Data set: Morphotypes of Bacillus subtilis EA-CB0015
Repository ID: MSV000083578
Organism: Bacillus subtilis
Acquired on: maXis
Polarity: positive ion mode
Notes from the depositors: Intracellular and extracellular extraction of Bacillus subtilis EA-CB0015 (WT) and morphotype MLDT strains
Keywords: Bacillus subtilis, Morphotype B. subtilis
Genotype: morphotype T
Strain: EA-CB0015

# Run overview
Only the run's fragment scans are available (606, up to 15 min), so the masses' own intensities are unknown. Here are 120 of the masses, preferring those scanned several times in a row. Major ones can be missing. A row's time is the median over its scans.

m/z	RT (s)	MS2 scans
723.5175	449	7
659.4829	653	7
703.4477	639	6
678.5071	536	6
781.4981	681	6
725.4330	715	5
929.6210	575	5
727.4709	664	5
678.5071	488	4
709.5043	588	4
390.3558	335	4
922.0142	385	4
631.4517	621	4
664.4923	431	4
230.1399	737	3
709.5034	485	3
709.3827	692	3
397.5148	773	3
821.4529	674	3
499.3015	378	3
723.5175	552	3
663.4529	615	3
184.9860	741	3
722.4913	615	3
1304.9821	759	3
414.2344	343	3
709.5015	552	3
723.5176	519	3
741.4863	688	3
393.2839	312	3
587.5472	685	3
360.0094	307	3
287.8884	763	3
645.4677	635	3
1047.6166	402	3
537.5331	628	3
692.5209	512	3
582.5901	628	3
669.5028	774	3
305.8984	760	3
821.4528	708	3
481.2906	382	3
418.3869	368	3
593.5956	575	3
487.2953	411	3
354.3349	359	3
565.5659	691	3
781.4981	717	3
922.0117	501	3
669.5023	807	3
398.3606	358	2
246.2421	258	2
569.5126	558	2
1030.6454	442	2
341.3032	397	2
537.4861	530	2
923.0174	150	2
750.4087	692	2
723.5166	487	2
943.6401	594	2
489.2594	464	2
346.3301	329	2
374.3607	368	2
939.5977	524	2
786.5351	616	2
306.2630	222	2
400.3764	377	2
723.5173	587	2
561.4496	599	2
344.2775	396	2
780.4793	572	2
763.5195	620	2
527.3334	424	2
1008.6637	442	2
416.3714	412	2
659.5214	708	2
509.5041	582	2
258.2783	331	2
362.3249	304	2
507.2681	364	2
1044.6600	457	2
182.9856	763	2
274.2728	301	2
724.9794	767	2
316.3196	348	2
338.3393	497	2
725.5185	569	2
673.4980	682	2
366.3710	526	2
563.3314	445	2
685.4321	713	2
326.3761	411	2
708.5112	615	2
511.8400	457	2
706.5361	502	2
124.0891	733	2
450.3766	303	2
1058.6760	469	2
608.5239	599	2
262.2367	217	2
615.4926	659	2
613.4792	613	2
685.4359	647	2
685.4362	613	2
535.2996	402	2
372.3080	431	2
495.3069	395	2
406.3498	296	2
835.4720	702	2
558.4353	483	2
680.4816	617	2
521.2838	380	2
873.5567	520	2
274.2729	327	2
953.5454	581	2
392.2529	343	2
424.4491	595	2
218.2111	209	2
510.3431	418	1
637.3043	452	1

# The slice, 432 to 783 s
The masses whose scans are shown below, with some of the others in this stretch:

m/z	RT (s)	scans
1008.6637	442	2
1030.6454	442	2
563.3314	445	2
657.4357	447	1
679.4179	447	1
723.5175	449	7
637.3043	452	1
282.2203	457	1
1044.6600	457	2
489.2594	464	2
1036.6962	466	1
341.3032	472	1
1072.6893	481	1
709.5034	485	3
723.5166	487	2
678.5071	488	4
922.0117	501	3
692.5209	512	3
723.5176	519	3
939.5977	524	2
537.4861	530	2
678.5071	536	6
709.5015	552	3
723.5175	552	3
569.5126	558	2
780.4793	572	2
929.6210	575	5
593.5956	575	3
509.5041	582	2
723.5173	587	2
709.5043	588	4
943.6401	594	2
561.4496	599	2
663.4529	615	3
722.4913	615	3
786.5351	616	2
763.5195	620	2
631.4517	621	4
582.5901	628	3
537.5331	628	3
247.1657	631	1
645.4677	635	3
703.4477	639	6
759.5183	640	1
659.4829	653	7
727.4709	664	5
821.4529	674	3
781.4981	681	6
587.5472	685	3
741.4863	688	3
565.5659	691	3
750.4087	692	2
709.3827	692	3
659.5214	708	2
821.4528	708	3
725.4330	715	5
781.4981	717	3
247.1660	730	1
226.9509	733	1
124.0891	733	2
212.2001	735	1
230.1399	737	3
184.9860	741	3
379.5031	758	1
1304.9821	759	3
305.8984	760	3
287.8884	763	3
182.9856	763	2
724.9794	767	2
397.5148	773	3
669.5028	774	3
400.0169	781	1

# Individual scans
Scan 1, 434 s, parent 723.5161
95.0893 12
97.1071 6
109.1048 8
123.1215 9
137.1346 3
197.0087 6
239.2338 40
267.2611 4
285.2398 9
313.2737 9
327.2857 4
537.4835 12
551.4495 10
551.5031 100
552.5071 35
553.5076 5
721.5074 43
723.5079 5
C38H76O10P+; most likely C38H75O10P as [M+H]+. No structure assigned.
Annotated peaks: 551.5031: C35H67O4+ (loss of C3H9O6P); 313.2737: C19H37O3+; 197.0087: C8H5O6+

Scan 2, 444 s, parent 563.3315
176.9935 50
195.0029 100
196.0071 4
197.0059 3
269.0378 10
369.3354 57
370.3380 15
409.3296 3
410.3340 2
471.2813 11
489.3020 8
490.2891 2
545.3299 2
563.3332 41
Tentatively the lipid LPG 20:0 (C26H53O9P, [M+Na]+).
Annotated peaks: 563.3332: precursor; 369.3354: C23H45O3+ (loss of C3H8NaO6P); 195.0029: C3H9NaO6P+; 176.9935: C3H7NaO5P+

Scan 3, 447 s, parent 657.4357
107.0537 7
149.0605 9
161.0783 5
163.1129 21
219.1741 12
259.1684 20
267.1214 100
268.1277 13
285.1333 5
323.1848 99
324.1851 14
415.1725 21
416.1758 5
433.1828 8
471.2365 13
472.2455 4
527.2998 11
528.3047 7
[M+H]+ of C39H60O8; best candidate, uncertain: CC(C)(C)c1cc(CCC(=O)OCC(CO)(CO)COC(=O)CCc2cc(C(C)(C)C)c(O)c(C(C)(C)C)c2)cc(C(C)(C)C)c1O. Likely class: Benzene and substituted derivatives.
Annotated peaks: 527.2998: C31H43O7+ (loss of C8H18O); 471.2365: C27H35O7+ (loss of C12H26O); 415.1725: C23H27O7+; 323.1848: C18H27O5+; 285.1333: C14H21O6+; 267.1214: C14H19O5+; 259.1684: C17H23O2+; 219.1741: C15H23O+; 163.1129: C11H15O+; 149.0605: C9H9O2+
Structure candidates for C39H60O8 [M+H]+, most likely first: CC(C)(C)c1cc(CCC(=O)OCC(CO)(CO)COC(=O)CCc2cc(C(C)(C)C)c(O)c(C(C)(C)C)c2)cc(C(C)(C)C)c1O 64%; CC(C)(C)c1cc(CCC(=O)OCC(C)(COC(=O)CCc2cc(C(C)(C)C)c(O)c(C(C)(C)C)c2)C(O)O)cc(C(C)(C)C)c1O 7%; none of these 29%

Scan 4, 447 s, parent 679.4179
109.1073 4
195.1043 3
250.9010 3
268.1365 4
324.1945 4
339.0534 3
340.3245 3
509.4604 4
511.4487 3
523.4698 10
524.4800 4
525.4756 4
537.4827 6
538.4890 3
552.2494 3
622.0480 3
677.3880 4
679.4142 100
Comes out with scan 3, and together they fit one molecule, C39H60O8, as [M+H]+ there and [M+Na]+ here. So this ion is probably C39H60NaO8+.

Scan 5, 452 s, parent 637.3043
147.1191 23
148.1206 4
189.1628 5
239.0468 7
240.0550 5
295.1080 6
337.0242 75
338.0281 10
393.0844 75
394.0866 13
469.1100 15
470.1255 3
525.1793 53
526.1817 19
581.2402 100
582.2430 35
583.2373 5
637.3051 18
Ion formula probably C33H51O8P2+.
Annotated peaks: 637.3051: precursor; 581.2402: C29H43O8P2+ (loss of C4H8); 525.1793: C25H35O8P2+ (loss of C8H16); 393.0844: C15H23O8P2+; 189.1628: C14H21+
Structure candidates for C33H50O8P2 [M+H]+, most likely first: CC(C)(C)c1ccc(OP2(=O)OCC3(CO2)COP(=O)(Oc2ccc(C(C)(C)C)cc2C(C)(C)C)OC3)c(C(C)(C)C)c1 47%; none of these 53%

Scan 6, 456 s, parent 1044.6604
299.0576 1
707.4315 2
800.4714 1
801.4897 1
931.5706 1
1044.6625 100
Tentatively Surfactin B, CC(C)CCCCCCCCC1CC(=O)NC(CCC(=O)O)C(=O)NC(CC(C)C)C(=O)NC(CC(C)C)C(=O)NC(C(C)C)C(=O)NC(CC(=O)O)C(=O)NC(CC(C)C)C(=O)NC(CC(C)C)C(=O)O1 or a related isomer (C52H91N7O13, [M+Na]+).

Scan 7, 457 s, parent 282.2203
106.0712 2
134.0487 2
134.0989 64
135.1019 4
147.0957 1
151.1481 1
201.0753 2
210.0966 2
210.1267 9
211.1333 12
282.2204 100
The ion is C20H28N+. A better scan would help confirm this.

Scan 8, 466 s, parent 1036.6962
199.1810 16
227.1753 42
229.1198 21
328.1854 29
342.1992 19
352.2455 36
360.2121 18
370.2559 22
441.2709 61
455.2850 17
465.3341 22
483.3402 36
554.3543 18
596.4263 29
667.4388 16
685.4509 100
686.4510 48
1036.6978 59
C53H94N7O13+; most likely C53H93N7O13 as [M+H]+. No structure assigned.
Annotated peaks: 1036.6978: precursor; 227.1753: C12H23N2O2+; 199.1810: C11H23N2O+
Structure candidates for C53H93N7O13 [M+H]+, most likely first: Surfactin C, CC(C)CCCCCCCCCC1CC(O)=NC(CCC(=O)O)C(O)=NC(CC(C)C)C(O)=NC(CC(C)C)C(O)=NC(C(C)C)C(O)=NC(CC(=O)O)C(O)=NC(CC(C)C)C(O)=NC(CC(C)C)C(=O)O1 11%; CCCCCCCCCCCCC1CC(=O)NC(CCC(=O)O)C(=O)NC(CC(C)C)C(=O)NC(CC(C)C)C(=O)NC(C(C)C)C(=O)NC(CC(=O)O)C(=O)NC(CC(C)C)C(=O)NC(CC(C)C)C(=O)O1 11%; CCC(C)CCCCCCCCC1CC(O)=NC(CCC(=O)O)C(O)=NC(CC(C)C)C(O)=NC(CC(C)C)C(O)=NC(C(C)C)C(O)=NC(CC(=O)O)C(O)=NC(CC(C)C)C(O)=NC(CC(C)C)C(=O)O1 6%; CC(C)CCCCCCCCCCC1OC(=O)C(CC(C)C)NC(=O)C(CC(C)C)NC(=O)C(CC(=O)O)NC(=O)C(C(C)C)NC(=O)C(CC(C)C)NC(=O)C(CC(C)C)NC(=O)C(CCC(=O)O)NC1=O 4%; none of these 68%

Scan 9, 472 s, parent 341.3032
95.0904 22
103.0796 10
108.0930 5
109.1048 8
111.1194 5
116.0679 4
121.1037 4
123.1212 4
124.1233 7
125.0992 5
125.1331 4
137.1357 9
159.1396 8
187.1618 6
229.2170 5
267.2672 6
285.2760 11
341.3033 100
Ion formula probably C21H41O3+.

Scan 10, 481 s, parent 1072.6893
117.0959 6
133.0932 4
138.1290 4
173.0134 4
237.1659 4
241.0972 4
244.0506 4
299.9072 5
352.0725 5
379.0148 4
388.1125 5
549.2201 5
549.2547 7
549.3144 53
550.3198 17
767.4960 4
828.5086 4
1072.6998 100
Ion formula probably C54H95N7NaO13+. A better scan would help confirm this.

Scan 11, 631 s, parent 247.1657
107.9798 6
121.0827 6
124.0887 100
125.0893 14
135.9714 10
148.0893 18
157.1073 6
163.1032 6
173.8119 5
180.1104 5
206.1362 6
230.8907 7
Ion formula probably C12H19N6+. A better scan would help confirm this.
Annotated peaks: 124.0887: C6H10N3+ (loss of C6H9N3)

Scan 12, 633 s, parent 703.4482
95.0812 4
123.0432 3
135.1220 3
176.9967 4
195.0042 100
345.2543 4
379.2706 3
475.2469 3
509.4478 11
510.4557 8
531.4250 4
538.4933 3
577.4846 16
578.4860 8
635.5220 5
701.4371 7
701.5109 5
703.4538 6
Ion formula probably C35H69NaO10P+.
Annotated peaks: 703.4538: precursor; 577.4846: C34H66NaO5+ (loss of CH3O5P)

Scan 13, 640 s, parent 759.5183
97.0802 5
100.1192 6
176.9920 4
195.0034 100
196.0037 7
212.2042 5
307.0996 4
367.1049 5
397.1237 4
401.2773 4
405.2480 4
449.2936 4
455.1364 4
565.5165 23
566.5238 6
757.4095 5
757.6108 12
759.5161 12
Ion formula probably C39H77NaO10P+.
Annotated peaks: 759.5161: precursor; 195.0034: C3H9NaO6P+

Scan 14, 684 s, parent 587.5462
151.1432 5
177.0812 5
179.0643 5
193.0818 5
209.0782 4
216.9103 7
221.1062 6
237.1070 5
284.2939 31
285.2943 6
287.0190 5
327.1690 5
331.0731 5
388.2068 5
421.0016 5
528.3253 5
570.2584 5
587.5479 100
Ion formula probably C36H72N2NaO2+. Another ion of the same compound would help confirm this.

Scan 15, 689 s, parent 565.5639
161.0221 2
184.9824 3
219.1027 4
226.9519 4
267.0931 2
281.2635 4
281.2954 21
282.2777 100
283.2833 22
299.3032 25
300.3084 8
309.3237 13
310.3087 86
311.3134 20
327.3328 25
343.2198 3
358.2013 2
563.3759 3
Likely N-[2-(hexadecanoylamino)ethyl]octadecanamide, CCCCCCCCCCCCCCCCCC(=O)NCCNC(=O)CCCCCCCCCCCCCCC or a close isomer (C36H72N2O2, [M+H]+). A better scan would help confirm this.
Annotated peaks: 310.3087: C20H40NO+; 282.2777: C18H36NO+; 281.2954: C18H37N2+

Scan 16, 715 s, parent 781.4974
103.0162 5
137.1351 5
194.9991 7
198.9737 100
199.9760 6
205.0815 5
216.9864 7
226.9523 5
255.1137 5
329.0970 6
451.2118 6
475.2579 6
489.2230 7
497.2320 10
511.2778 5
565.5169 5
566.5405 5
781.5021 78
Ion formula probably C41H75NaO10P+.

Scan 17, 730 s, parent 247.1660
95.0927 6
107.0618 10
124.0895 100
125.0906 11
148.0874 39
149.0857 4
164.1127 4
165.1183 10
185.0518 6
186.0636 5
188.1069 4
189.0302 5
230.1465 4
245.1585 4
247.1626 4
Ion formula probably C12H19N6+. A better scan would help confirm this. Much of the strong signal is not assigned to this ion.

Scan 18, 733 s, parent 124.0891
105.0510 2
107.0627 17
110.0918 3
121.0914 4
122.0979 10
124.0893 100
Neutral losses: NH3 to 107.0627.

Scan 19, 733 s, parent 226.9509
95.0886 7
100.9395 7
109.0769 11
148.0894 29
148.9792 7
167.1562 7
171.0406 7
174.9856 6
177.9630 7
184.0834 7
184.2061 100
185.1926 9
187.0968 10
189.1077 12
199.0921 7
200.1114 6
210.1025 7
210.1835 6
Unknown.

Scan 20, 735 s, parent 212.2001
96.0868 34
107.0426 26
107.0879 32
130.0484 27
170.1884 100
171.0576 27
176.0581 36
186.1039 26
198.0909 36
Ion formula probably C13H26NO+. A better scan would help confirm this. Much of the strong signal is not assigned to this ion.

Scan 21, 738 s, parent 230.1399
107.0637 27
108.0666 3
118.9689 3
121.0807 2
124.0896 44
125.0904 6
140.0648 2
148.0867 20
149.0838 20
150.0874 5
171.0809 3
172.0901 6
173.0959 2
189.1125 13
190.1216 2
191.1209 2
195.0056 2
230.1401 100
The ion is C12H16N5+. A better scan would help confirm this.

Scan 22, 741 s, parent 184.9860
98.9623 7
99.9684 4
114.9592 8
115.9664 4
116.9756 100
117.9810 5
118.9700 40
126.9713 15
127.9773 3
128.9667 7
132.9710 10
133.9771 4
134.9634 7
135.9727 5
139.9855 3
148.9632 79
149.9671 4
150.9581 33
Reads as inorganic or metal-containing ion.

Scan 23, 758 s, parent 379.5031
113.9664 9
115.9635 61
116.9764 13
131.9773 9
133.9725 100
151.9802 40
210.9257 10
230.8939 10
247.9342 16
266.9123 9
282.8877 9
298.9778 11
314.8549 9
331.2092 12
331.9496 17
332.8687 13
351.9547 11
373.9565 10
Reads as inorganic or metal-containing ion. A better scan would help confirm this.

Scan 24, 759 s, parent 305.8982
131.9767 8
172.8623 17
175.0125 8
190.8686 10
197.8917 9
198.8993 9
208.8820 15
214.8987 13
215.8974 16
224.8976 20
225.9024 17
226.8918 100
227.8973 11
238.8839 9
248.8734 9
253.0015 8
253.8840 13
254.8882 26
Reads as inorganic or metal-containing ion. A better scan would help confirm this.

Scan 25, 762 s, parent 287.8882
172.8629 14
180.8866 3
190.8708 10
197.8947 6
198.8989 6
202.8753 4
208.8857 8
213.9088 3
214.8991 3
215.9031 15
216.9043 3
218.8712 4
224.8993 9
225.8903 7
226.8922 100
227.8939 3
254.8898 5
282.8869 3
Reads as inorganic or metal-containing ion.

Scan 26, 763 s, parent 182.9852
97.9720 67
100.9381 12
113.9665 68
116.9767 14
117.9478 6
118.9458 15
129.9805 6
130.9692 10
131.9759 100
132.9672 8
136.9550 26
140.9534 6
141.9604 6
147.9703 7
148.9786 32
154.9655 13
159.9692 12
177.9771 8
Reads as inorganic or metal-containing ion.

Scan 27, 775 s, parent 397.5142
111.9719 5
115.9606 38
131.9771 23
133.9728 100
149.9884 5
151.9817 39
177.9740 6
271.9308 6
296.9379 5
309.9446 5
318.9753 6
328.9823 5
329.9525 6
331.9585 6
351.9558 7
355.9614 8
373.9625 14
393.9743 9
Reads as inorganic or metal-containing ion.

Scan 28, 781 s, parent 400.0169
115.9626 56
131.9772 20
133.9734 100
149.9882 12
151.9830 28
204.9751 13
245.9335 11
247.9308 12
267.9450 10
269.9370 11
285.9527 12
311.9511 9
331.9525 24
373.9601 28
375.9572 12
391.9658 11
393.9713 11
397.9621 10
Reads as inorganic or metal-containing ion.

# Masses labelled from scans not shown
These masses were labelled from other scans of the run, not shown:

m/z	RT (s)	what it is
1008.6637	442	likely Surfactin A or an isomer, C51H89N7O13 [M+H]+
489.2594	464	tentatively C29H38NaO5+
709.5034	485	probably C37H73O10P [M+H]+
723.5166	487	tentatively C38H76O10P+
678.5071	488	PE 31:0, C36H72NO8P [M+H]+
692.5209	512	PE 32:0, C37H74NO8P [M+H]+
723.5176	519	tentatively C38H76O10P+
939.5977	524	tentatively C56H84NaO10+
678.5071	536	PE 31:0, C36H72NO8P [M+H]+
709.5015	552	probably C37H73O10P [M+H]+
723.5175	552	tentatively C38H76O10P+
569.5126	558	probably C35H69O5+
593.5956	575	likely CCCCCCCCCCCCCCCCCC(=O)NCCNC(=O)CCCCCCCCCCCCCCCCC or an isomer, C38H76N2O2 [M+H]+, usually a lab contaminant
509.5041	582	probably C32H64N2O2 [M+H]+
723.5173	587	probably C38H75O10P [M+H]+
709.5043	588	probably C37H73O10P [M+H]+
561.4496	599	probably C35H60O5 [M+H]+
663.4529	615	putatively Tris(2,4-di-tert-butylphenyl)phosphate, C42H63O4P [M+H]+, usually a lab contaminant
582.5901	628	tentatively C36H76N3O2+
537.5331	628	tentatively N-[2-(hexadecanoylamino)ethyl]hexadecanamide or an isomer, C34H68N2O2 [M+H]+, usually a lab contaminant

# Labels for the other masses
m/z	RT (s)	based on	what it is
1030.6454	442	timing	probably [M+Na]+ of the molecule that gives 1008.6637 (likely Surfactin A or an isomer)
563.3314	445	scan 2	tentatively LPG 20:0, C26H53O9P [M+Na]+
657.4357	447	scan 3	tentatively CC(C)(C)c1cc(CCC(=O)OCC(CO)(CO)COC(=O)CCc2cc(C(C)(C)C)c(O)c(C(C)(C)C)c2)cc(C(C)(C)C)c1O, C39H60O8 [M+H]+, usually a lab contaminant
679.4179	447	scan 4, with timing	probably [M+Na]+ of the molecule that gives 657.4357 (C39H60O8), usually a lab contaminant
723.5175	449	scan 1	probably C38H75O10P [M+H]+
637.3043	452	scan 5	tentatively C33H51O8P2+
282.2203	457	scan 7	probably C20H28N+
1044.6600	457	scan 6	tentatively Surfactin B or an isomer, C52H91N7O13 [M+Na]+
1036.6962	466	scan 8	probably C53H93N7O13 [M+H]+
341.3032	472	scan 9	tentatively C21H41O3+
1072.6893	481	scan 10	tentatively C54H95N7NaO13+
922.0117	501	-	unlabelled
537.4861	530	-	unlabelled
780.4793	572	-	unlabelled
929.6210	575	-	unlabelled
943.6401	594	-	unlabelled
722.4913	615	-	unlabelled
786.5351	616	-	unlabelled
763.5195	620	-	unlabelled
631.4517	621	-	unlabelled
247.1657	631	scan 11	tentatively C12H19N6+
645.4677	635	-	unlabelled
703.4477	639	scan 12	tentatively C35H69NaO10P+
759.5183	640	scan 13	tentatively C39H77NaO10P+
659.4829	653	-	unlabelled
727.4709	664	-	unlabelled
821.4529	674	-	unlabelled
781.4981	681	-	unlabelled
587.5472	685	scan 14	tentatively C36H72N2NaO2+
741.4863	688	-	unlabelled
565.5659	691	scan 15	likely N-[2-(hexadecanoylamino)ethyl]octadecanamide or an isomer, C36H72N2O2 [M+H]+, usually a lab contaminant
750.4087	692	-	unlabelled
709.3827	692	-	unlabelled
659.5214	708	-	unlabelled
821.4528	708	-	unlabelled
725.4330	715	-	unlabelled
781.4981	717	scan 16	tentatively C41H75NaO10P+
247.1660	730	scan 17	tentatively C12H19N6+ (the spectrum may be mixed)
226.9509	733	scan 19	unlabelled
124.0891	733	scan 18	unlabelled
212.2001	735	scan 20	tentatively C13H26NO+ (the spectrum may be mixed)
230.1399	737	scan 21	probably C12H16N5+
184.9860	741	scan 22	probably an inorganic or metal-containing ion
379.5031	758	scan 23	probably an inorganic or metal-containing ion
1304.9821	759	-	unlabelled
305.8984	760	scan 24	probably an inorganic or metal-containing ion
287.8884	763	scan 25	probably an inorganic or metal-containing ion
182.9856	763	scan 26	probably an inorganic or metal-containing ion
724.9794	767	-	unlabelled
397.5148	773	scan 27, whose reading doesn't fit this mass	unlabelled
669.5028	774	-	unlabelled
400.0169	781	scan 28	probably an inorganic or metal-containing ion

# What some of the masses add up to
- At 442 s, 2 masses probably come from one molecule, likely Surfactin A or an isomer (C51H89N7O13): 1008.6637 [M+H]+ and 1030.6454 [M+Na]+.
- At 447 s, 2 masses probably come from one molecule, tentatively CC(C)(C)c1cc(CCC(=O)OCC(CO)(CO)COC(=O)CCc2cc(C(C)(C)C)c(O)c(C(C)(C)C)c2)cc(C(C)(C)C)c1O (C39H60O8), usually a lab contaminant: 657.4357 [M+H]+ and 679.4179 [M+Na]+.